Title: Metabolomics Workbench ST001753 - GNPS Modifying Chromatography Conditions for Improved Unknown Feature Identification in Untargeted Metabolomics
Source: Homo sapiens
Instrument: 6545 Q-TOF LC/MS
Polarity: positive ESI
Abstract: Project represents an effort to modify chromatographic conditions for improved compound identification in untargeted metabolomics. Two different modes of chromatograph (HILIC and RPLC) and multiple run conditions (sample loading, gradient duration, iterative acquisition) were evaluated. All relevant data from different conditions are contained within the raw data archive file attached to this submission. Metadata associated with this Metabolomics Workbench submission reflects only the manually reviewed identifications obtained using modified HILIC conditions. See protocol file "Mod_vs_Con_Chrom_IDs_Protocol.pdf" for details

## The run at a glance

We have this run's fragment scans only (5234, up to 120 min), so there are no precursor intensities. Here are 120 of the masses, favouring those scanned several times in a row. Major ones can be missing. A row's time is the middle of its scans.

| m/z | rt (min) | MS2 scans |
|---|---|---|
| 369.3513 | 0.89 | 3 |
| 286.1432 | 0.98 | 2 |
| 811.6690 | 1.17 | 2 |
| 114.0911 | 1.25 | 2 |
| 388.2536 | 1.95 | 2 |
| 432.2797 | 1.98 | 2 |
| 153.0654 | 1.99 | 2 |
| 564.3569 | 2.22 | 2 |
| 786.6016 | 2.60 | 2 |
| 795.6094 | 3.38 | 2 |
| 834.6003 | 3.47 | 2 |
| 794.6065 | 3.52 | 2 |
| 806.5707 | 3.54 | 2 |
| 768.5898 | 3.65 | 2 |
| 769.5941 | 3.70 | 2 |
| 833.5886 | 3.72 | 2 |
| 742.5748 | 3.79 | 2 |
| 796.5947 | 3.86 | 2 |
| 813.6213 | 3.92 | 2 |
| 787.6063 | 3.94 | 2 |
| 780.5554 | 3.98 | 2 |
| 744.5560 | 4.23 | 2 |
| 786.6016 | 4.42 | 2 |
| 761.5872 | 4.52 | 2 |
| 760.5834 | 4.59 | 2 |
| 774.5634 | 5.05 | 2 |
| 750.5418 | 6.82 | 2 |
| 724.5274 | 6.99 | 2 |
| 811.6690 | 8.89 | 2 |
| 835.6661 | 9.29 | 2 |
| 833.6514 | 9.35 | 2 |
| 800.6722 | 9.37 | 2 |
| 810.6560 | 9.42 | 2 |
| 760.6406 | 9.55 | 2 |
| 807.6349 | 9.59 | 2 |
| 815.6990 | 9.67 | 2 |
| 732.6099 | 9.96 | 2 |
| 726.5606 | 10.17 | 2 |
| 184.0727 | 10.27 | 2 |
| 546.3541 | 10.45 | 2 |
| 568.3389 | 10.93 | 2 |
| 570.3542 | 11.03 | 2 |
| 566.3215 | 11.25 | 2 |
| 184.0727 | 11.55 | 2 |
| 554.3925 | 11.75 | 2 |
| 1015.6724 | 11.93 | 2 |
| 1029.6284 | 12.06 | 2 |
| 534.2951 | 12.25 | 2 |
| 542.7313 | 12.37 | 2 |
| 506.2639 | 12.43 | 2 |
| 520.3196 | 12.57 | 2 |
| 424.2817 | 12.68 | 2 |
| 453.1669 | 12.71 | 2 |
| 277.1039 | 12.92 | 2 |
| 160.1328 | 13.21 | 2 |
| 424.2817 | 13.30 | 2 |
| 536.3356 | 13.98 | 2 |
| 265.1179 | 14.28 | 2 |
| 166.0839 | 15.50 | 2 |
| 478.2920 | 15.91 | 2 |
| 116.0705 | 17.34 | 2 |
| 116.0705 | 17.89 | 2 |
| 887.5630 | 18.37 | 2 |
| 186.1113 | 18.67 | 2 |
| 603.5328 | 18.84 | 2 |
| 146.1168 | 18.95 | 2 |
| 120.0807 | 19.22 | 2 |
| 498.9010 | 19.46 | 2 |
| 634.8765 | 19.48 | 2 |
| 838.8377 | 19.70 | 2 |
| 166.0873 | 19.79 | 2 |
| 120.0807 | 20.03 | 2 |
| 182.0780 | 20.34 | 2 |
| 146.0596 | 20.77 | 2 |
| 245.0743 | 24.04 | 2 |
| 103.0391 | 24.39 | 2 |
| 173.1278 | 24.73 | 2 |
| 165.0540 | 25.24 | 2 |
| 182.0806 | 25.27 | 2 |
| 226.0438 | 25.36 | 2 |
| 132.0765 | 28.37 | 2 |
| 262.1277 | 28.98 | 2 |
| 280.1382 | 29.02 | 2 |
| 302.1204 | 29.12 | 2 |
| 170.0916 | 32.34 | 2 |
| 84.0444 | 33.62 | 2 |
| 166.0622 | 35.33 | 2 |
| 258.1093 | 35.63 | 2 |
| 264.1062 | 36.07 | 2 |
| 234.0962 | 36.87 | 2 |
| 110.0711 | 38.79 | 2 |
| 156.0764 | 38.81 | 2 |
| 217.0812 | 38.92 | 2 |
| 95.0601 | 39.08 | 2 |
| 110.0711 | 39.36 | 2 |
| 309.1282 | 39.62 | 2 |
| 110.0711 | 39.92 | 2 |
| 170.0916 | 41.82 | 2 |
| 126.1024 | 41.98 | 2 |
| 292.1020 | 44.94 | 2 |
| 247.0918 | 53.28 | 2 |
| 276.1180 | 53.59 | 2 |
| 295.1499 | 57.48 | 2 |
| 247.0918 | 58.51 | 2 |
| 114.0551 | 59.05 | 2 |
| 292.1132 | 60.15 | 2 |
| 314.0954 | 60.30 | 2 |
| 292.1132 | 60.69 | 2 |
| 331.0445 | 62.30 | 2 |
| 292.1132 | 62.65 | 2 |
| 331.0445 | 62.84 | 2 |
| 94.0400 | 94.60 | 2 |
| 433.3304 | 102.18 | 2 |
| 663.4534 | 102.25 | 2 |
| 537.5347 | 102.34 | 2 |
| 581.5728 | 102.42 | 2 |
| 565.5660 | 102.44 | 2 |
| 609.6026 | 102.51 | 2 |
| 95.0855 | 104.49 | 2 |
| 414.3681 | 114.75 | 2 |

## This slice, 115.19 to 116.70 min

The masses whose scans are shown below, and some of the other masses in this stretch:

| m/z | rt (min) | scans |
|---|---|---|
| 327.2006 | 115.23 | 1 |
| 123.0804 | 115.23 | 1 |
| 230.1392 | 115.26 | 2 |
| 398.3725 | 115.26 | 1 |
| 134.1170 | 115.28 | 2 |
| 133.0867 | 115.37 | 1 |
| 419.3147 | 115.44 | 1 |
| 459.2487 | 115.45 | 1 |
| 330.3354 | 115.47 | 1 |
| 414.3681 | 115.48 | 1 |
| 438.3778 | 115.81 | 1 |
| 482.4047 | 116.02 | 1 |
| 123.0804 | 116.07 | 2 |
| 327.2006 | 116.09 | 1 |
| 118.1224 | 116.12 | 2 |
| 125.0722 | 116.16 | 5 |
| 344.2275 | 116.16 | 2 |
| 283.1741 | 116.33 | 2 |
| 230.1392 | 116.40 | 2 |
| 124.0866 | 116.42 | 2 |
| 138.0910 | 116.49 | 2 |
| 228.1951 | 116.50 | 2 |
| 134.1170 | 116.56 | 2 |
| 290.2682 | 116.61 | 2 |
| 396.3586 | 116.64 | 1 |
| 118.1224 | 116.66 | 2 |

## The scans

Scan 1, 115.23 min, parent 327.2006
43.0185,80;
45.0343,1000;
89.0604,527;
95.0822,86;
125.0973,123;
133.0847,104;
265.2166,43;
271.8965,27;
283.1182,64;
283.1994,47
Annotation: Assigned product ions: 133.0847 C6H13O3+, 89.0604 C4H9O2+, 45.0343 C2H5O+, 43.0185 C2H3O+. [M+H]+ of C14H30O8; probably heptaethylene glycol, OCCOCCOCCOCCOCCOCCOCCO or a near isomer. (p = 0.86).
Chance of each structure for C14H30O8 [M+H]+: 0.37 heptaethylene glycol, OCCOCCOCCOCCOCCOCCOCCO | 0.63 something else

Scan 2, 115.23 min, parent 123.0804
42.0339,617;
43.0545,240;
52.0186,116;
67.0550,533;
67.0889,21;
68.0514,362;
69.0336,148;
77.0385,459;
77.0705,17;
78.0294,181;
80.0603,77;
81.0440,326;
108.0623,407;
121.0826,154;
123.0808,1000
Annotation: Mass differences fit C2H6O to 77.0385. Assigned product ions: 77.0385 C6H5+, 67.0550 C5H7+. C8H11O+; most likely C8H10O as [M+H]+. No structure assigned.

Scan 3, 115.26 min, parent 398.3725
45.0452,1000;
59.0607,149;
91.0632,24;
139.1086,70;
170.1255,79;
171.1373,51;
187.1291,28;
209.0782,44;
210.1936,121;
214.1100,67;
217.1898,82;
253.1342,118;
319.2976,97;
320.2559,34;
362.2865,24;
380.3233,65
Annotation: Fragments with one fitting formula: 59.0607 C2H7N2+. Candidate ion formulas, none certain: C23H48N3O2+, score 0.32.

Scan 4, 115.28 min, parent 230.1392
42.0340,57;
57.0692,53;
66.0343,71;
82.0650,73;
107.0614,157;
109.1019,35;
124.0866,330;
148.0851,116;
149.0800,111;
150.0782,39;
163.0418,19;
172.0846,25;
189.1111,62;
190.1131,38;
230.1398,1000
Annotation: Ion formula C12H16N5+; adduct and structure open. (p = 0.92) Likely class: Diazines. This scan alone may not settle the call.

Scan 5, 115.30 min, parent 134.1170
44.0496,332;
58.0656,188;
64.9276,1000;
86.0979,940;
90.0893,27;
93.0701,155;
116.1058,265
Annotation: Mass differences fit H2O to 116.1058. Ion formula C6H16NO2+; adduct and structure open. This scan alone may not settle the call.

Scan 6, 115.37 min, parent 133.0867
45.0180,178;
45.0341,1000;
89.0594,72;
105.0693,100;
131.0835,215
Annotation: Peaks explained: 89.0594 C4H9O2+, 45.0341 C2H5O+. Tentative composition C6H13O3+. (p = 0.54)

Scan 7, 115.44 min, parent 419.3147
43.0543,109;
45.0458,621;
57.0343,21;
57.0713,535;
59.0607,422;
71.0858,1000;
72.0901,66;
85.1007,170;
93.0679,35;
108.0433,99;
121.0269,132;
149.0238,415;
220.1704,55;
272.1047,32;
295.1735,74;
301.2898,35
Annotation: Ion formula C26H43O4+; adduct and structure open. This scan alone may not settle the call.

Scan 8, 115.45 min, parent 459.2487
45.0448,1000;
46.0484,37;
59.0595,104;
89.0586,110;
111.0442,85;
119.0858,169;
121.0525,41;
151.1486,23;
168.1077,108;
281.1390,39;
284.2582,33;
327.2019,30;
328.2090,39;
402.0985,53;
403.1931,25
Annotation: Fragments with one fitting formula: 119.0858 C9H11+, 111.0442 C6H7O2+, 89.0586 C4H9O2+, 59.0595 C2H7N2+.

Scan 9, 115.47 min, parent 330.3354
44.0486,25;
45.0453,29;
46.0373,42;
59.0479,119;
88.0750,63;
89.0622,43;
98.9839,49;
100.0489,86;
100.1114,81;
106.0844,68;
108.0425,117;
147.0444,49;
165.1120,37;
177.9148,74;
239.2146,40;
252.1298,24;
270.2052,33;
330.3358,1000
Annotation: Tentative composition C20H44NO2+. This scan alone may not settle the call.

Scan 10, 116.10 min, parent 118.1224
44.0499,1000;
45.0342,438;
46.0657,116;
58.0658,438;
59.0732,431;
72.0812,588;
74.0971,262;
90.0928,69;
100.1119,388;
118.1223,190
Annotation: The precursor loses C4H11N (diethylamine) to 45.0342. [M+H]+ of N,N-Diethylethanolamine (C6H15NO); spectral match. CCN(CC)CCO. Belongs to Organic nitrogen compounds > Organonitrogen compounds.

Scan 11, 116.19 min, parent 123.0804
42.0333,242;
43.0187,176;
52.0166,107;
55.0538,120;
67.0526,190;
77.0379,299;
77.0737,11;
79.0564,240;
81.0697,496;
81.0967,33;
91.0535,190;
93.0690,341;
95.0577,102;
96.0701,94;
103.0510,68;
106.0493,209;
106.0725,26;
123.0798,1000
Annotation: Fragment formulas: 93.0690 C7H9+, 81.0697 C6H9+. Ion formula C8H11O+; adduct and structure open. (p = 0.94)

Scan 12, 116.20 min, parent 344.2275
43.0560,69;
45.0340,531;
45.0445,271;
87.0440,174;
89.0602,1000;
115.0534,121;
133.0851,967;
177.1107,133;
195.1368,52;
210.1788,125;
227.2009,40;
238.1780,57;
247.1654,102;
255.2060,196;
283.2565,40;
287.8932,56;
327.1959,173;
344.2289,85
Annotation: Fragments: 133.0851 C6H13O3+, 89.0602 C4H9O2+, 87.0440 C4H7O2+, 45.0340 C2H5O+. Best structure, with high confidence: heptaethylene glycol, OCCOCCOCCOCCOCCOCCOCCO (C14H30O8, [M+NH4]+). (p = 0.94). Likely class: Organooxygen compounds.
Chance of each structure for C14H30O8 [M+NH4]+: 0.94 heptaethylene glycol, OCCOCCOCCOCCOCCOCCOCCO | 0.06 something else

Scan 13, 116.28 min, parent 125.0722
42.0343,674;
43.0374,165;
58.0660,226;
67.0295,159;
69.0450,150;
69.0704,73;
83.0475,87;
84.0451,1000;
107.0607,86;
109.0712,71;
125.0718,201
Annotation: Assigned ions: 107.0607 C6H7N2+, 84.0451 C4H6NO+, 69.0704 C5H9+, 69.0450 C3H5N2+, 67.0295 C3H3N2+, 42.0343 C2H4N+. Ion formula C6H9N2O+; adduct and structure open. (p = 0.91)

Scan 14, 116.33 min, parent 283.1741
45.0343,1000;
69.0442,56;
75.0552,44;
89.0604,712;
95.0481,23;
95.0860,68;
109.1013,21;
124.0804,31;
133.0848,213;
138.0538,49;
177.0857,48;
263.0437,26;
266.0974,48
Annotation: Fragments: 133.0848 C6H13O3+, 95.0860 C7H11+, 89.0604 C4H9O2+, 45.0343 C2H5O+. Hexaethylene glycol, OCCOCCOCCOCCOCCOCCO or a close isomer (C12H26O7, [M+H]+). (p = 0.94). Likely class: Organooxygen compounds.
Chance of each structure for C12H26O7 [M+H]+: 0.47 Hexaethylene glycol, OCCOCCOCCOCCOCCOCCO | 0.53 something else

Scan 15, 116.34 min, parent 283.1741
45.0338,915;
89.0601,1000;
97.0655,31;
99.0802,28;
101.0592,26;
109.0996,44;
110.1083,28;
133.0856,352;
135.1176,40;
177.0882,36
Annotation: Fragment formulas: 133.0856 C6H13O3+, 89.0601 C4H9O2+, 45.0338 C2H5O+. Hexaethylene glycol, OCCOCCOCCOCCOCCOCCO or a close isomer (C12H26O7, [M+H]+). (p = 0.94). Likely class: Organooxygen compounds.
Chance of each structure for C12H26O7 [M+H]+: 0.48 Hexaethylene glycol, OCCOCCOCCOCCOCCOCCO | 0.52 something else

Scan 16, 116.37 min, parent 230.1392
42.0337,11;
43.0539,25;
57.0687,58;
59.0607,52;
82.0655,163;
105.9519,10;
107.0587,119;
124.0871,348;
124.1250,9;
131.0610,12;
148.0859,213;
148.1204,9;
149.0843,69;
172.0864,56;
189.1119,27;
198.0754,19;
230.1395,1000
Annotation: Fragments: 172.0864 C10H10N3+, 148.0859 C8H10N3+, 124.0871 C6H10N3+, 82.0655 C5H8N+. Ion formula C12H16N5+; adduct and structure open. (p = 0.94) Likely class: Diazines.

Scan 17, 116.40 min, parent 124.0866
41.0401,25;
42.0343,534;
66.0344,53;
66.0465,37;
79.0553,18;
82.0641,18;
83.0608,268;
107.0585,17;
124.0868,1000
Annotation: Assigned ions: 83.0608 C4H7N2+, 66.0344 C4H4N+, 42.0343 C2H4N+. Ion formula C6H10N3+; adduct and structure open. May be an in-source fragment. (p = 0.98)

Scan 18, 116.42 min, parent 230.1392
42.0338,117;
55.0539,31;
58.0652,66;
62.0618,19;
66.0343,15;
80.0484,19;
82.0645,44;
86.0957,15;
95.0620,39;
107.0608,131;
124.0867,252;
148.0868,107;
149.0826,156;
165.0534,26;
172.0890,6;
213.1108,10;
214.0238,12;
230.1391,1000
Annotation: Fragments: 149.0826 C7H9N4+, 124.0867 C6H10N3+, 107.0608 C6H7N2+. Tentative composition C12H16N5+. (p = 0.62)

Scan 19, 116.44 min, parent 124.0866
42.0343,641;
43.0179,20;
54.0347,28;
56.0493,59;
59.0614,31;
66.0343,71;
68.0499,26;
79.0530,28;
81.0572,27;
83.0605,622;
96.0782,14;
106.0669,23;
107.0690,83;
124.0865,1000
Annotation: Fragments: 83.0605 C4H7N2+, 66.0343 C4H4N+, 56.0493 C3H6N+, 54.0347 C3H4N+, 42.0343 C2H4N+. Ion formula C6H10N3+; adduct and structure open. (p = 1.00)

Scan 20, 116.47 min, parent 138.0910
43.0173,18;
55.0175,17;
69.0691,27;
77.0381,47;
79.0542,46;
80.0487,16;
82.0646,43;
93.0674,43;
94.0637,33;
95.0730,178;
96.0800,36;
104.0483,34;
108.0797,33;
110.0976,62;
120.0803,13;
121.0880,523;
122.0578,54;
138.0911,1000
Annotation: Fragments: 108.0797 C7H10N+, 104.0483 C7H6N+, 96.0800 C6H10N+, 82.0646 C5H8N+, 79.0542 C6H7+, 77.0381 C6H5+. C8H12NO+; most likely C8H11NO as [M+H]+. No structure assigned. (p = 0.73).
Chance of each structure: 0.25 2,4,6-Trimethylpyridine 1-oxide, Cc1cc(C)[n+]([O-])c(C)c1 as [M+H]+ | 0.13 1-hydroxy-2,4,5-trimethylpyridin-1-ium, Cc1cc(C)[n+](O)cc1C as [M]+ | 0.09 1-hydroxy-2,3,6-trimethylpyridin-1-ium, Cc1ccc(C)[n+](O)c1C as [M]+ | 0.07 1-hydroxy-2,3,4-trimethylpyridin-1-ium, Cc1cc[n+](O)c(C)c1C as [M]+ | 0.04 2,3,5-trimethyl-1-oxidopyridin-1-ium, Cc1cc(C)c(C)[n+]([O-])c1 as [M+H]+ | 0.42 something else

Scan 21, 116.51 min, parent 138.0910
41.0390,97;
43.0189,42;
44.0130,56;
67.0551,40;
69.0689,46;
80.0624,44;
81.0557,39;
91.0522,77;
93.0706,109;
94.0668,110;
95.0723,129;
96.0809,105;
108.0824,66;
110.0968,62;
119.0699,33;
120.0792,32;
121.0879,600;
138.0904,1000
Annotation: Peaks explained: 96.0809 C6H10N+, 93.0706 C7H9+. C8H12NO+; most likely C8H11NO as [M+H]+. No structure assigned. (p = 0.72).
Chance of each structure: 0.25 2,4,6-Trimethylpyridine 1-oxide, Cc1cc(C)[n+]([O-])c(C)c1 as [M+H]+ | 0.13 1-hydroxy-2,4,5-trimethylpyridin-1-ium, Cc1cc(C)[n+](O)cc1C as [M]+ | 0.09 1-hydroxy-2,3,6-trimethylpyridin-1-ium, Cc1ccc(C)[n+](O)c1C as [M]+ | 0.07 1-hydroxy-2,3,4-trimethylpyridin-1-ium, Cc1cc[n+](O)c(C)c1C as [M]+ | 0.04 2,3,5-trimethyl-1-oxidopyridin-1-ium, Cc1cc(C)c(C)[n+]([O-])c1 as [M+H]+ | 0.42 something else

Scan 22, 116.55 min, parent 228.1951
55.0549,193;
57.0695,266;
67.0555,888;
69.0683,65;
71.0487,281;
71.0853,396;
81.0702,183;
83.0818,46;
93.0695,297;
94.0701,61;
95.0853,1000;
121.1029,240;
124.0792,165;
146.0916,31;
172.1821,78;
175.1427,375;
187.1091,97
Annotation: Assigned product ions: 95.0853 C7H11+, 93.0695 C7H9+, 71.0853 C5H11+. Ion formula C13H26NO2+; adduct and structure open. (p = 0.99)

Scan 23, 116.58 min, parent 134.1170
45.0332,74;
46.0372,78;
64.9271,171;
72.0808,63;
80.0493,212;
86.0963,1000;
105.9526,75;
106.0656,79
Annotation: Fragments: 86.0963 C5H12N+, 45.0332 C2H5O+. C6H16NO2+; most likely C6H15NO2 as [M+H]+. No structure assigned. (p = 0.93)

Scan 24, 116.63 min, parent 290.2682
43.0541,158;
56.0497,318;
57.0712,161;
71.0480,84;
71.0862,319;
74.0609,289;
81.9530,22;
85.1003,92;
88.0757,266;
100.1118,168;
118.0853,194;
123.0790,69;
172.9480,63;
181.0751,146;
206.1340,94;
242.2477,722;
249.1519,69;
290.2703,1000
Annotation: Assigned ions: 242.2477 C15H32NO+, 74.0609 C3H8NO+, 71.0862 C5H11+, 56.0497 C3H6N+. Ion formula C16H36NO3+; adduct and structure open. (p = 0.99). Likely class: Organonitrogen compounds.
Chance of each structure for C16H35NO3 [M+H]+: 0.52 N,N-bis(2-hydroxyethyl)dodecan-1-amine oxide, CCCCCCCCCCCC[N+]([O-])(CCO)CCO | 0.48 something else

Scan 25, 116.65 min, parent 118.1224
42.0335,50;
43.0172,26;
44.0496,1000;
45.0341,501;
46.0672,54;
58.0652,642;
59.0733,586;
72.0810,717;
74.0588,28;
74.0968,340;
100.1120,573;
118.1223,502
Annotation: Assigned product ions: 72.0810 C4H10N+, 58.0652 C3H8N+, 44.0496 C2H6N+. [M+H]+, C6H15NO, CCN(CC)CCO, N,N-Diethylethanolamine [level 2]. Belongs to Organic nitrogen compounds > Organonitrogen compounds.

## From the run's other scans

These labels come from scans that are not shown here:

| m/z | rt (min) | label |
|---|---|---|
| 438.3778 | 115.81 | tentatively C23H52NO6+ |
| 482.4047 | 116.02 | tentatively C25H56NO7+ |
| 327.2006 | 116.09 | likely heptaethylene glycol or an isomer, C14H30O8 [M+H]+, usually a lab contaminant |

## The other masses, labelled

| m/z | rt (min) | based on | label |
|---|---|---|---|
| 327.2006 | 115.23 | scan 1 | likely heptaethylene glycol or an isomer, C14H30O8 [M+H]+, usually a lab contaminant |
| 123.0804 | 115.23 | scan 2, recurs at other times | probably C8H10O [M+H]+ (perhaps background, or a peak's tail) |
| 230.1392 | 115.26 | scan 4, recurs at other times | probably C12H16N5+ (perhaps background, or a peak's tail) |
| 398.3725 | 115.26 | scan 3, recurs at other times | unknown (perhaps background, or a peak's tail) |
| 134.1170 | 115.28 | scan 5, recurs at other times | probably C6H16NO2+ (perhaps background, or a peak's tail) |
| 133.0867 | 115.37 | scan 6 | tentatively C6H13O3+ |
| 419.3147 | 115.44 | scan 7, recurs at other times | probably C26H43O4+ (perhaps background, or a peak's tail) |
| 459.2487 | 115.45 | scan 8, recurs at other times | unknown (perhaps background, or a peak's tail) |
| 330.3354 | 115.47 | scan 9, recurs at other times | tentatively C20H44NO2+ (perhaps background, or a peak's tail) |
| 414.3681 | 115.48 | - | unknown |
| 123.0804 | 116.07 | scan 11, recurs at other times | C8H11O+ (perhaps background, or a peak's tail) |
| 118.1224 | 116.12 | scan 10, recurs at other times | putatively N,N-Diethylethanolamine, C6H15NO [M+H]+, usually a lab contaminant (perhaps background, or a peak's tail) |
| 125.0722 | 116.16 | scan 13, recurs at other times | C6H9N2O+ (perhaps background, or a peak's tail) |
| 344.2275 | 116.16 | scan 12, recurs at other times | heptaethylene glycol, C14H30O8 [M+NH4]+, usually a lab contaminant (perhaps background, or a peak's tail) |
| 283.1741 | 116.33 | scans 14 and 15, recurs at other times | Hexaethylene glycol or an isomer, C12H26O7 [M+H]+, usually a lab contaminant (perhaps background, or a peak's tail) |
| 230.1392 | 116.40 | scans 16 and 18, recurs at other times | C12H16N5+ (perhaps background, or a peak's tail) |
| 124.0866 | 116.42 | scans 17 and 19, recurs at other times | C6H10N3+ (perhaps background, or a peak's tail) |
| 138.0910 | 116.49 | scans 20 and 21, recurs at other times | probably C8H11NO [M+H]+ (perhaps background, or a peak's tail) |
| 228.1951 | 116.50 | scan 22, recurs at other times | C13H26NO2+ (perhaps background, or a peak's tail) |
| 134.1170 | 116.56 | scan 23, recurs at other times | probably C6H15NO2 [M+H]+ (perhaps background, or a peak's tail) |
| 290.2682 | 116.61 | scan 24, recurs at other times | C16H36NO3+ (perhaps background, or a peak's tail) |
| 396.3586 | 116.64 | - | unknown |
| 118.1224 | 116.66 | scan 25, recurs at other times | putatively N,N-Diethylethanolamine, C6H15NO [M+H]+, usually a lab contaminant (perhaps background, or a peak's tail) |